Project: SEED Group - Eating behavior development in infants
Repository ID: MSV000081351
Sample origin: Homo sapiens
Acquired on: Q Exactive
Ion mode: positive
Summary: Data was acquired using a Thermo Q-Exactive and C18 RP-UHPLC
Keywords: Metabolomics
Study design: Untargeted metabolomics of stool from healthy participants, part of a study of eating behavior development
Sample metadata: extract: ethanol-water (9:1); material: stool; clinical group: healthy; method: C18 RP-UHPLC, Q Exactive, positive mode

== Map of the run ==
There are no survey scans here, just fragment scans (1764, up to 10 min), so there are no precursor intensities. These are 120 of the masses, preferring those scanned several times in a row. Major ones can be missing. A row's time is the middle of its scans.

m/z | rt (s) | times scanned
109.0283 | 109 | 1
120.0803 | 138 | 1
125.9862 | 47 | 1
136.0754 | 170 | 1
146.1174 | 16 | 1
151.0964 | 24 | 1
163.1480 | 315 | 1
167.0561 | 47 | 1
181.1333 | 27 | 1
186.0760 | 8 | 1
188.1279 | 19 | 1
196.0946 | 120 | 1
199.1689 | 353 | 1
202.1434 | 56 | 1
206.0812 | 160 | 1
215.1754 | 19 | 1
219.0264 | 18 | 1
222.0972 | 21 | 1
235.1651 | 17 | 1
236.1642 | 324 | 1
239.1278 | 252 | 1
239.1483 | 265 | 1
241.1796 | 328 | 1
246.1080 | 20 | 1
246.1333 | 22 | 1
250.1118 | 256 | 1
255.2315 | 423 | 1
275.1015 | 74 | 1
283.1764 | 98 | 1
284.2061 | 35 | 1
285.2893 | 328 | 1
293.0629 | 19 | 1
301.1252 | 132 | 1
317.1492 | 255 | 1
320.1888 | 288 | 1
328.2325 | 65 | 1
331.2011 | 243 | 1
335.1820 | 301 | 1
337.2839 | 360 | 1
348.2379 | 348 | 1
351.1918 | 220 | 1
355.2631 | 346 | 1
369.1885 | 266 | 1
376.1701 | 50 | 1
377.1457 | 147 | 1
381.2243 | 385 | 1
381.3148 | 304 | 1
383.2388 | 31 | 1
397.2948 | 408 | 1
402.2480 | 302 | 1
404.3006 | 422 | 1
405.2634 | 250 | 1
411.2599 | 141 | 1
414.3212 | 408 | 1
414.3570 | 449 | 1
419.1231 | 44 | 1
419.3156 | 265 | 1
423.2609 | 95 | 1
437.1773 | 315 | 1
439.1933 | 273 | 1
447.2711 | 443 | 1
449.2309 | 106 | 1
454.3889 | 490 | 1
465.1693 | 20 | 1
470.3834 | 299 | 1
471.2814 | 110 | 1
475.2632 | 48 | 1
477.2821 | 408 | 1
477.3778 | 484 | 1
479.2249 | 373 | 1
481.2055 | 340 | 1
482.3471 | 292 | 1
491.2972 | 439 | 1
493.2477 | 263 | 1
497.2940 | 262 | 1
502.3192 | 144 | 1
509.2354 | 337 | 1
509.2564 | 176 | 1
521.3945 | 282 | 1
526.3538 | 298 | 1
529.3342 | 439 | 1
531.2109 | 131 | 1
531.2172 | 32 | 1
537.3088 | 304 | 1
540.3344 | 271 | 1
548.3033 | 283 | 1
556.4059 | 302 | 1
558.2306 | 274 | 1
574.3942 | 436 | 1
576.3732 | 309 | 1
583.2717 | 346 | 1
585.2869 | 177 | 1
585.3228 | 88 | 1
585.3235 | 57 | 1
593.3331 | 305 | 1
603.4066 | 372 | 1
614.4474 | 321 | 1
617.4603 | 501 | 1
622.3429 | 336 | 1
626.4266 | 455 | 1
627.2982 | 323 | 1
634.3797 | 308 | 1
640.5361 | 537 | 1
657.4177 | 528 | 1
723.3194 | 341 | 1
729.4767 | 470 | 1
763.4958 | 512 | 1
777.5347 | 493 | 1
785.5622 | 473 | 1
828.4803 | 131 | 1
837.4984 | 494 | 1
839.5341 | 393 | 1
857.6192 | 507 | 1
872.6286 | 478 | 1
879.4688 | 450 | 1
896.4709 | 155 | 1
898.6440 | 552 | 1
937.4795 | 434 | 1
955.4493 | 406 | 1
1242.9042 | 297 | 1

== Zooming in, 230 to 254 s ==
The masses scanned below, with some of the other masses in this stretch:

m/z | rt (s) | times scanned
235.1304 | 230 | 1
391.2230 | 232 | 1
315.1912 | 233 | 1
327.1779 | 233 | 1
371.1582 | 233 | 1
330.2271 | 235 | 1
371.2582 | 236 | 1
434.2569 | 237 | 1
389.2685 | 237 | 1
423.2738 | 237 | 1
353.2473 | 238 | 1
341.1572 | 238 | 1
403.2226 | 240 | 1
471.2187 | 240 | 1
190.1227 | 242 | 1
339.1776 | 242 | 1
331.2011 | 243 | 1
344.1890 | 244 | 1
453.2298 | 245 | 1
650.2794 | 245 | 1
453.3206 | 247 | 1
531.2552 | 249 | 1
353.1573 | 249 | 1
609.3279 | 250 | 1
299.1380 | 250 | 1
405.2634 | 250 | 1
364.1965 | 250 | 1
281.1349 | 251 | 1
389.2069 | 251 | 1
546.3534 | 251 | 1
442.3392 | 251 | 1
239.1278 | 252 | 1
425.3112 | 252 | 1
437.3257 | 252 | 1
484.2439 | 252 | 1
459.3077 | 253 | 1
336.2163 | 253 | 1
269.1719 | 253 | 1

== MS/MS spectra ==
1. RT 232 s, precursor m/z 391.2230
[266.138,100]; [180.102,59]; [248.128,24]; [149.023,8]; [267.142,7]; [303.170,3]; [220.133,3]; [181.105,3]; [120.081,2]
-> Ion formula probably C24H32NaO3+. This ion alone may not settle the call. Much of the strong signal is not assigned to this ion.

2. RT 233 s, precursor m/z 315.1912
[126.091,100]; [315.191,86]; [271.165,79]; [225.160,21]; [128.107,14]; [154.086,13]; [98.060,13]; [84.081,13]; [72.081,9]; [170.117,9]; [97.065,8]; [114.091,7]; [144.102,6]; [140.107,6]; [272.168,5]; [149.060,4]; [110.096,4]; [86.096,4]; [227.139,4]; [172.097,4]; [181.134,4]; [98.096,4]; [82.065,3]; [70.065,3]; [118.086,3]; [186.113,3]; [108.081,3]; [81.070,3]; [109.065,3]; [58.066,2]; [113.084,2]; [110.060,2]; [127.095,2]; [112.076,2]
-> C15H27N2O5+ fits the precursor's mass; [M+H]+ of C15H26N2O5. Structure not assigned.
Fragment ions: 72.081 C4H10N+ | 84.081 C5H10N+ | 86.096 C5H12N+ | 97.065 C6H9O+ | 98.060 C5H8NO+ | 110.096 C7H12N+ | 114.091 C6H12NO+ | 126.091 C7H12NO+ | 128.107 C7H14NO+ | 140.107 C8H14NO+ | 144.102 C7H14NO2+ | 149.060 C9H9O2+ | 154.086 C8H12NO2+ | 170.117 C9H16NO2+ | 225.160 C12H21N2O2+ | 227.139 C11H19N2O3+ | 271.165 C13H23N2O4+ | 315.191 C15H27N2O5+ (precursor)

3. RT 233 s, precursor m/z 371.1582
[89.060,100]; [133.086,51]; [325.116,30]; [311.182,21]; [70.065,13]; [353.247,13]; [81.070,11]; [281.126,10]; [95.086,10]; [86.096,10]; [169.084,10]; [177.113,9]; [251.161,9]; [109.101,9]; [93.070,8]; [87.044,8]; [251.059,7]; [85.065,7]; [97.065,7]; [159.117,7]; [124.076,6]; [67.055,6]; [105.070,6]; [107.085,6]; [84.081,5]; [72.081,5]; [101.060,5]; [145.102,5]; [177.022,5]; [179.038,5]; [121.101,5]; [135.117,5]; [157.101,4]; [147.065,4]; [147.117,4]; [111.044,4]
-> Losses from the precursor: C2H6O to 325.116. Fragments with one fitting formula: 159.117 C12H15+, 124.076 C7H10NO+, 109.101 C8H13+, 107.085 C8H11+, 105.070 C8H9+, 97.065 C6H9O+, 95.086 C7H11+, 93.070 C7H9+, 89.060 C4H9O2+, 87.044 C4H7O2+, 86.096 C5H12N+, 85.065 C5H9O+, 84.081 C5H10N+, 81.070 C6H9+, 72.081 C4H10N+, 70.065 C4H8N+, 67.055 C5H7+.

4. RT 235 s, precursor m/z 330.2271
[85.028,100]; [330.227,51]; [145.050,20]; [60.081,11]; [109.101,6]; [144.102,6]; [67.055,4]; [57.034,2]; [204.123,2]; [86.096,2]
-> [M+H]+ of CAR 10:1;O, C17H31NO5 (rule-based lipid annotation). Only the carbons, unsaturation and extra oxygens of the chain are known.
Fragment ions: 60.081 C3H10N+ | 85.028 C4H5O2+ | 109.101 C8H13+ | 144.102 C7H14NO2+ | 145.050 C6H9O4+ | 330.227 C17H32NO5+ (precursor)

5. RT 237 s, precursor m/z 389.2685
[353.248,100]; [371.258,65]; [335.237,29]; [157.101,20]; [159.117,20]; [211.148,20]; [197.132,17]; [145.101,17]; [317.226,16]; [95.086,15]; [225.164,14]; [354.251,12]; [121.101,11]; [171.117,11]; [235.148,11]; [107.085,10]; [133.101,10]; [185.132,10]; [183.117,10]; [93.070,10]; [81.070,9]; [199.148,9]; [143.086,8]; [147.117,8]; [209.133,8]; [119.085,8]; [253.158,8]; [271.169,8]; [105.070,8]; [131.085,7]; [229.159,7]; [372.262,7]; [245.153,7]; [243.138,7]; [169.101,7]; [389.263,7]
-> [M+H-2H2O]+, C24H40O6, CC(CCC(=O)O)C1CCC2C3C(O)C(O)C4CC(O)CCC4(C)C3CC(O)C12C, 3alpha,6beta,7beta,12alpha-Tetrahydroxy-5beta-cholan-24-oic Acid [level 2] Could also be 1beta-Hydroxycholic acid (CC(CCC(=O)O)C1CCC2C3C(O)CC4CC(O)CC(O)C4(C)C3CC(O)C12C).
Fragment ions: 95.086 C7H11+ | 105.070 C8H9+ | 107.085 C8H11+ | 119.085 C9H11+ | 131.085 C10H11+ | 143.086 C11H11+ | 145.101 C11H13+ | 147.117 C11H15+ | 157.101 C12H13+ | 159.117 C12H15+ | 169.101 C13H13+ | 171.117 C13H15+ | 183.117 C14H15+ | 185.132 C14H17+ | 197.132 C15H17+ | 199.148 C15H19+ | 209.133 C16H17+ | 211.148 C16H19+ | 225.164 C17H21+ | 229.159 C16H21O+ | 243.138 C16H19O2+ | 245.153 C16H21O2+ | 271.169 C18H23O2+ | 317.226 C24H29+ | 335.237 C24H31O+ | 353.248 C24H33O2+ | 371.258 C24H35O3+

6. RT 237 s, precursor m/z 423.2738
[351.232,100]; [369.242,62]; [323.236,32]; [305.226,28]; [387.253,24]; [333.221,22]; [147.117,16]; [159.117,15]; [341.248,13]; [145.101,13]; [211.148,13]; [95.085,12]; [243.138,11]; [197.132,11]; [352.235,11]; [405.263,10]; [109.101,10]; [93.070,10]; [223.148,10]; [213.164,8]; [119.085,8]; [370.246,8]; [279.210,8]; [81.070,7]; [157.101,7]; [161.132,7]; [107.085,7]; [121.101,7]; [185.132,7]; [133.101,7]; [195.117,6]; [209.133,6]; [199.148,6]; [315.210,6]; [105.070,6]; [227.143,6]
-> Composition C24H39O6+; not identified further. (p = 1.00). Class: Steroids and steroid derivatives.
Fragment ions: 81.070 C6H9+ | 93.070 C7H9+ | 95.085 C7H11+ | 105.070 C8H9+ | 107.085 C8H11+ | 109.101 C8H13+ | 119.085 C9H11+ | 121.101 C9H13+ | 145.101 C11H13+ | 147.117 C11H15+ | 157.101 C12H13+ | 159.117 C12H15+ | 161.132 C12H17+ | 185.132 C14H17+ | 195.117 C15H15+ | 197.132 C15H17+ | 199.148 C15H19+ | 209.133 C16H17+ | 211.148 C16H19+ | 213.164 C16H21+ | 223.148 C17H19+ | 227.143 C16H19O+ | 279.210 C21H27+ | 305.226 C23H29+ | 323.236 C23H31O+ | 333.221 C24H29O+ | 341.248 C23H33O2+ | 351.232 C24H31O2+ | 369.242 C24H33O3+ | 387.253 C24H35O4+ | 405.263 C24H37O5+

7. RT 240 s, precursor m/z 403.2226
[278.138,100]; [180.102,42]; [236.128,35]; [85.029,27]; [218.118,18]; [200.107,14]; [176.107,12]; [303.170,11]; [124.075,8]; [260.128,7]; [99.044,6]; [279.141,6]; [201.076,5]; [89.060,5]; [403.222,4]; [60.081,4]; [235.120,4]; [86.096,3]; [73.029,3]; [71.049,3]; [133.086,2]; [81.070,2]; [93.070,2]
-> Ranked ion formulas (unconfirmed): C22H31N2O5+, score 0.66. Top candidate: [M+H]+ of C22H30N2O5. If C22H31N2O5+: assigned ions: 303.170 C17H23N2O3+, 278.138 C15H20NO4+, 260.128 C15H18NO3+, 236.128 C13H18NO3+, 218.118 C13H16NO2+, 201.076 C9H13O5+, 200.107 C13H14NO+, 180.102 C10H14NO2+, 176.107 C11H14NO+, 124.075 C7H10NO+, 99.044 C5H7O2+, 85.029 C4H5O2+.

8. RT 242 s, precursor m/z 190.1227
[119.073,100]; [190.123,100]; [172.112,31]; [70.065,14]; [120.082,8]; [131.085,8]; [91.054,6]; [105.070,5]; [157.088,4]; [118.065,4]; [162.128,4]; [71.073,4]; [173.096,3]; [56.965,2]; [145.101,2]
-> Composition C12H16NO+; not identified further. (p = 0.99).
Fragment ions: 70.065 C4H8N+ | 91.054 C7H7+ | 105.070 C8H9+ | 119.073 C8H9N+• | 120.082 C8H10N+ | 131.085 C10H11+ | 172.112 C12H14N+ | 190.123 C12H16NO+ (precursor)
Ranked candidates for C12H17NO2 [M+H-H2O]+: 0.16 CC(=O)C(C)NCC(O)c1ccccc1 (in silico) | 0.84 something else

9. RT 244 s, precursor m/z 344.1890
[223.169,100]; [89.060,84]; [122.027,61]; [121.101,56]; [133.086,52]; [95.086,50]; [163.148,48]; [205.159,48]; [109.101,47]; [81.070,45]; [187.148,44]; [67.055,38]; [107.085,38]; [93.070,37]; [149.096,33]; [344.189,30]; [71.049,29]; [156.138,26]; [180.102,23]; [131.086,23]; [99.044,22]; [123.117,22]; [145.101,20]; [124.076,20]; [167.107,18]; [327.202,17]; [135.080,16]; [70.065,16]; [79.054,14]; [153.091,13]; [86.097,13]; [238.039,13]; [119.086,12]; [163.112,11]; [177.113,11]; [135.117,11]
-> Ion C17H30NO4S+, likely [M+H]+ of C17H29NO4S; structure open. (p = 0.71).
Fragment ions: 67.055 C5H7+ | 70.065 C4H8N+ | 71.049 C4H7O+ | 79.054 C6H7+ | 81.070 C6H9+ | 86.097 C5H12N+ | 93.070 C7H9+ | 95.086 C7H11+ | 99.044 C5H7O2+ | 107.085 C8H11+ | 109.101 C8H13+ | 119.086 C9H11+ | 121.101 C9H13+ | 122.027 C3H8NO2S+ | 123.117 C9H15+ | 124.076 C7H10NO+ | 131.086 C10H11+ | 135.080 C9H11O+ | 135.117 C10H15+ | 145.101 C11H13+ | 149.096 C10H13O+ | 153.091 C9H13O2+ | 156.138 C9H18NO+ | 163.112 C11H15O+ | 163.148 C12H19+ | 167.107 C10H15O2+ | 180.102 C10H14NO2+ | 187.148 C14H19+ | 205.159 C14H21O+ | 223.169 C14H23O2+ | 344.189 C17H30NO4S+ (precursor)

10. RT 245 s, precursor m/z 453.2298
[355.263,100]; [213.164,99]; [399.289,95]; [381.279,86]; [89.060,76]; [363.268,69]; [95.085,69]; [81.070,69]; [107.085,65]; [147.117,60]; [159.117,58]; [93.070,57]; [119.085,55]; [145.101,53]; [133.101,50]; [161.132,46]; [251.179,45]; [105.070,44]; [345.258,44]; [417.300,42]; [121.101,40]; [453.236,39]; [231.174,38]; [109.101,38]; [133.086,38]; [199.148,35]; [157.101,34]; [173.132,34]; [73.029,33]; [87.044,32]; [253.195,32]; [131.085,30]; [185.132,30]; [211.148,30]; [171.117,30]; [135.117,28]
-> Tentatively Cholic acid 3-sulfate, CC(CCC(=O)O)C1CCC2C3C(O)CC4CC(OS(=O)(=O)O)CCC4(C)C3CC(O)C12C or a related isomer (C24H40O8S, [M+H-2H2O]+). (p = 0.58).
Fragment ions: 73.029 C3H5O2+ | 81.070 C6H9+ | 87.044 C4H7O2+ | 93.070 C7H9+ | 95.085 C7H11+ | 105.070 C8H9+ | 107.085 C8H11+ | 109.101 C8H13+ | 119.085 C9H11+ | 121.101 C9H13+ | 131.085 C10H11+ | 135.117 C10H15+ | 145.101 C11H13+ | 147.117 C11H15+ | 157.101 C12H13+ | 159.117 C12H15+ | 161.132 C12H17+ | 171.117 C13H15+ | 173.132 C13H17+ | 185.132 C14H17+ | 199.148 C15H19+ | 211.148 C16H19+ | 213.164 C16H21+ | 231.174 C16H23O+ | 251.179 C19H23+ | 253.195 C19H25+ | 355.263 C24H35O2+

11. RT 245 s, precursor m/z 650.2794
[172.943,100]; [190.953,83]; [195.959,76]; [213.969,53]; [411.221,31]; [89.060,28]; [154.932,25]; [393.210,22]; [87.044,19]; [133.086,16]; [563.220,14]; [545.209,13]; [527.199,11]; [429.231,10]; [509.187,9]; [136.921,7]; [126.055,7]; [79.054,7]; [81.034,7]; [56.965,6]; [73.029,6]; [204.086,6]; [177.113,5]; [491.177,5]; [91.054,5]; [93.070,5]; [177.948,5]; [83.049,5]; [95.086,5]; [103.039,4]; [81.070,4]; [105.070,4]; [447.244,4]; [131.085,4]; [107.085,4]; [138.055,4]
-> Fragments with one fitting formula: 126.055 C6H8NO2+, 89.060 C4H9O2+, 87.044 C4H7O2+, 81.034 C5H5O+, 79.054 C6H7+, 73.029 C3H5O2+.

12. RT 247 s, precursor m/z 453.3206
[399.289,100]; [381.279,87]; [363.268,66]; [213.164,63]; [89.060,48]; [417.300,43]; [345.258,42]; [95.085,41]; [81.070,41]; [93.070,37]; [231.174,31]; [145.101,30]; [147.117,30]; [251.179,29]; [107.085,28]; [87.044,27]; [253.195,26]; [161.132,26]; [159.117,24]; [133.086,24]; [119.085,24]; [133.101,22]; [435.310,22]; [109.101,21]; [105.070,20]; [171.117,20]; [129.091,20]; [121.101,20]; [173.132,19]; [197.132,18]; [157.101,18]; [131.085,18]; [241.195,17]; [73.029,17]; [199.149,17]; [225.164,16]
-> Ion C26H45O6+, likely [M+H]+ of C26H44O6; structure open. (p = 0.96). Class: Steroids and steroid derivatives.
Fragment ions: 73.029 C3H5O2+ | 81.070 C6H9+ | 87.044 C4H7O2+ | 93.070 C7H9+ | 95.085 C7H11+ | 105.070 C8H9+ | 107.085 C8H11+ | 109.101 C8H13+ | 119.085 C9H11+ | 121.101 C9H13+ | 129.091 C7H13O2+ | 131.085 C10H11+ | 145.101 C11H13+ | 147.117 C11H15+ | 157.101 C12H13+ | 159.117 C12H15+ | 161.132 C12H17+ | 171.117 C13H15+ | 173.132 C13H17+ | 197.132 C15H17+ | 199.149 C15H19+ | 213.164 C16H21+ | 225.164 C17H21+ | 231.174 C16H23O+ | 241.195 C18H25+ | 363.268 C26H35O+ | 381.279 C26H37O2+ | 399.289 C26H39O3+ | 417.300 C26H41O4+ | 435.310 C26H43O5+

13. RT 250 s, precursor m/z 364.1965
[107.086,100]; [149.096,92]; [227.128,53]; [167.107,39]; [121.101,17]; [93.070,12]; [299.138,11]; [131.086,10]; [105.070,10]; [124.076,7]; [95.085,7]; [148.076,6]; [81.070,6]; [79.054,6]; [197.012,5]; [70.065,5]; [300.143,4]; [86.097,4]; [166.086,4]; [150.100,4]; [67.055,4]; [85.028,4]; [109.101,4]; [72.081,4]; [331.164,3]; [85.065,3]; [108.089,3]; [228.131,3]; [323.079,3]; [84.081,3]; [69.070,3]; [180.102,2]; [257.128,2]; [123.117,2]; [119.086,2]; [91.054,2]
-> Ion C16H30NO8+, likely [M+NH4]+ of C16H26O8; structure open. (p = 0.97). Class: Carboxylic acids and derivatives.
Fragment ions: 67.055 C5H7+ | 79.054 C6H7+ | 81.070 C6H9+ | 93.070 C7H9+ | 95.085 C7H11+ | 105.070 C8H9+ | 107.086 C8H11+ | 121.101 C9H13+ | 131.086 C10H11+ | 149.096 C10H13O+ | 166.086 C9H12NO2+ | 167.107 C10H15O2+ | 227.128 C12H19O4+

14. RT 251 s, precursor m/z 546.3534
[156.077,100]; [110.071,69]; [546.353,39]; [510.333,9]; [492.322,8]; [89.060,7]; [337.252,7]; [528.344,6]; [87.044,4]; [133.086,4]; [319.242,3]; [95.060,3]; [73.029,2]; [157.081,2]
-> Ion C30H48N3O6+, likely [M+H]+ of C30H47N3O6; structure open. (p = 0.97). Class: Steroids and steroid derivatives.
Fragment ions: 110.071 C5H8N3+ | 156.077 C6H10N3O2+ | 337.252 C24H33O+ | 492.322 C30H42N3O3+ | 510.333 C30H44N3O4+ | 528.344 C30H46N3O5+ | 546.353 C30H48N3O6+ (precursor)
Ranked candidates for C30H47N3O6 [M+H]+: 0.14 His-CA, CC(CCC(=O)NC(Cc1cnc[nH]1)C(=O)O)C1CCC2C3C(O)CC4CC(O)CCC4(C)C3CC(O)C12C | 0.08 His-bMCA, CC(CCC(=O)NC(Cc1cnc[nH]1)C(=O)O)C1CCC2C3C(O)C(O)C4CC(O)CCC4(C)C3CCC12C (in silico) | 0.78 something else

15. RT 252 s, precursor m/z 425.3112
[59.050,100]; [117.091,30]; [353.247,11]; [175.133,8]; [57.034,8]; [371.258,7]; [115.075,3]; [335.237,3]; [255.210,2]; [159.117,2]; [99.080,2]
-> Formula C21H44O8, ion [M+H]+. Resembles PPG (7) (CC(O)COC(C)COC(C)COC(C)COC(C)COC(C)COC(C)CO) but not peak for peak; possibly an isomer. (Organic oxygen compounds > Organooxygen compounds).
Fragment ions: 57.034 C3H5O+ | 59.050 C3H7O+ | 99.080 C6H11O+ | 115.075 C6H11O2+ | 117.091 C6H13O2+ | 175.133 C9H19O3+

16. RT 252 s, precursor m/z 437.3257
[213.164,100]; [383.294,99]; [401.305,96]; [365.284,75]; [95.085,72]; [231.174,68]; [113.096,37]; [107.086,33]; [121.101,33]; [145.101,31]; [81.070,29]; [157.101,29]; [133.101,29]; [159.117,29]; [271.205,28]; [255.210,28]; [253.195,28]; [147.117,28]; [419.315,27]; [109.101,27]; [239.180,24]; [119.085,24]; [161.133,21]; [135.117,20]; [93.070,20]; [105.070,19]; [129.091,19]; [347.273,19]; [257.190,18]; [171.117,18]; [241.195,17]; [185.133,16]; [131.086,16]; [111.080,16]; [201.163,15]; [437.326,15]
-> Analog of cholic acid (CC(CCC(=O)O)C1CCC2C3C(O)CC4CC(O)CCC4(C)C3CC(O)C12C); mass difference +28.0313, +C2H4. Likely C26H44O5, observed as [M+H]+. Treat the relationship as a lead only.
Fragment ions: 93.070 C7H9+ | 95.085 C7H11+ | 105.070 C8H9+ | 107.086 C8H11+ | 109.101 C8H13+ | 119.085 C9H11+ | 121.101 C9H13+ | 131.086 C10H11+ | 135.117 C10H15+ | 145.101 C11H13+ | 147.117 C11H15+ | 157.101 C12H13+ | 159.117 C12H15+ | 161.133 C12H17+ | 171.117 C13H15+ | 185.133 C14H17+ | 201.163 C15H21+ | 213.164 C16H21+ | 231.174 C16H23O+ | 239.180 C18H23+ | 347.273 C26H35+ | 365.284 C26H37O+ | 383.294 C26H39O2+ | 401.305 C26H41O3+ | 437.326 C26H45O5+ (precursor)

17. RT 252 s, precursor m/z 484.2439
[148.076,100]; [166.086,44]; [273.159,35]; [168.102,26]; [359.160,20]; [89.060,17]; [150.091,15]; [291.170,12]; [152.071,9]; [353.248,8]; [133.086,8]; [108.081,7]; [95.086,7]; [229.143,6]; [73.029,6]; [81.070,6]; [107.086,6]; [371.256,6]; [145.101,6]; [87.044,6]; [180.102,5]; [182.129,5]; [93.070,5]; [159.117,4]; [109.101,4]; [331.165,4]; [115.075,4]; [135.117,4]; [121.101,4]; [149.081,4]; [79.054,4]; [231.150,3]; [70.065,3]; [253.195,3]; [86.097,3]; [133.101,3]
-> Ion formula probably C26H34N3O6+. (p = 0.82).
Fragment ions: 73.029 C3H5O2+ | 81.070 C6H9+ | 87.044 C4H7O2+ | 93.070 C7H9+ | 95.086 C7H11+ | 107.086 C8H11+ | 108.081 C7H10N+ | 109.101 C8H13+ | 145.101 C11H13+ | 148.076 C9H10NO+ | 150.091 C9H12NO+ | 152.071 C8H10NO2+ | 159.117 C12H15+ | 166.086 C9H12NO2+ | 168.102 C9H14NO2+ | 180.102 C10H14NO2+ | 182.129 C9H16N3O+ | 229.143 C12H21O4+ | 273.159 C16H21N2O2+ | 291.170 C16H23N2O3+ | 331.165 C18H23N2O4+ | 353.248 C24H33O2+ | 359.160 C19H23N2O5+

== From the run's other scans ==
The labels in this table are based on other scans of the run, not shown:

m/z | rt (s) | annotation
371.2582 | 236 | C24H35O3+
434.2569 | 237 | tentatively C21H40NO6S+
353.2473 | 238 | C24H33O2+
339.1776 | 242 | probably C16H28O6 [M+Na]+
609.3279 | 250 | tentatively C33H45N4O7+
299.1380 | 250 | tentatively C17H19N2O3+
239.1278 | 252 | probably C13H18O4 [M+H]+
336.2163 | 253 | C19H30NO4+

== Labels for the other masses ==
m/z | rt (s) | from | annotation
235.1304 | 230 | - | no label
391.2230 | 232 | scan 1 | tentatively C24H32NaO3+ (the spectrum may be mixed)
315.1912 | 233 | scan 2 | probably C15H26N2O5 [M+H]+
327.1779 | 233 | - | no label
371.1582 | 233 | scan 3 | no label
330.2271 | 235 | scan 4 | CAR 10:1;O, C17H31NO5 [M+H]+
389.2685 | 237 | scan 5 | putatively 3alpha,6beta,7beta,12alpha-Tetrahydroxy-5beta-cholan-24-oic Acid or an isomer, C24H40O6 [M+H-2H2O]+
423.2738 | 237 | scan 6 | C24H39O6+
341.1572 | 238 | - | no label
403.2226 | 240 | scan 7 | no label
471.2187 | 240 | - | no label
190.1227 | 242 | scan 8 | C12H16NO+
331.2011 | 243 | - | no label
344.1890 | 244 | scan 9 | probably C17H29NO4S [M+H]+
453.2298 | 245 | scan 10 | tentatively Cholic acid 3-sulfate or an isomer, C24H40O8S [M+H-2H2O]+
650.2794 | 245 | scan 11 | no label
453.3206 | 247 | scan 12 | probably C26H44O6 [M+H]+
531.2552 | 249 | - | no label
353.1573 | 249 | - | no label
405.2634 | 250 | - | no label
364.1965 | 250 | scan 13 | probably C16H26O8 [M+NH4]+
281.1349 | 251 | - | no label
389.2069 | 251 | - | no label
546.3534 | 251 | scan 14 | probably C30H47N3O6 [M+H]+
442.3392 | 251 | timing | probably [M+NH4]+ of the molecule that gives 425.3112 (tentatively PPG (7) or an isomer), usually a lab contaminant
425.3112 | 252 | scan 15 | tentatively PPG (7) or an isomer, C21H44O8 [M+H]+, usually a lab contaminant
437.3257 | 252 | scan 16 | probably C26H44O5 [M+H]+
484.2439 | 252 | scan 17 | tentatively C26H34N3O6+
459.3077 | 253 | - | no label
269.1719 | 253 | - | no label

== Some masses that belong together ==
- At 252 s, 2 masses probably come from one molecule, tentatively PPG (7) or an isomer (C21H44O8), usually a lab contaminant: 425.3112 [M+H]+ and 442.3392 [M+NH4]+.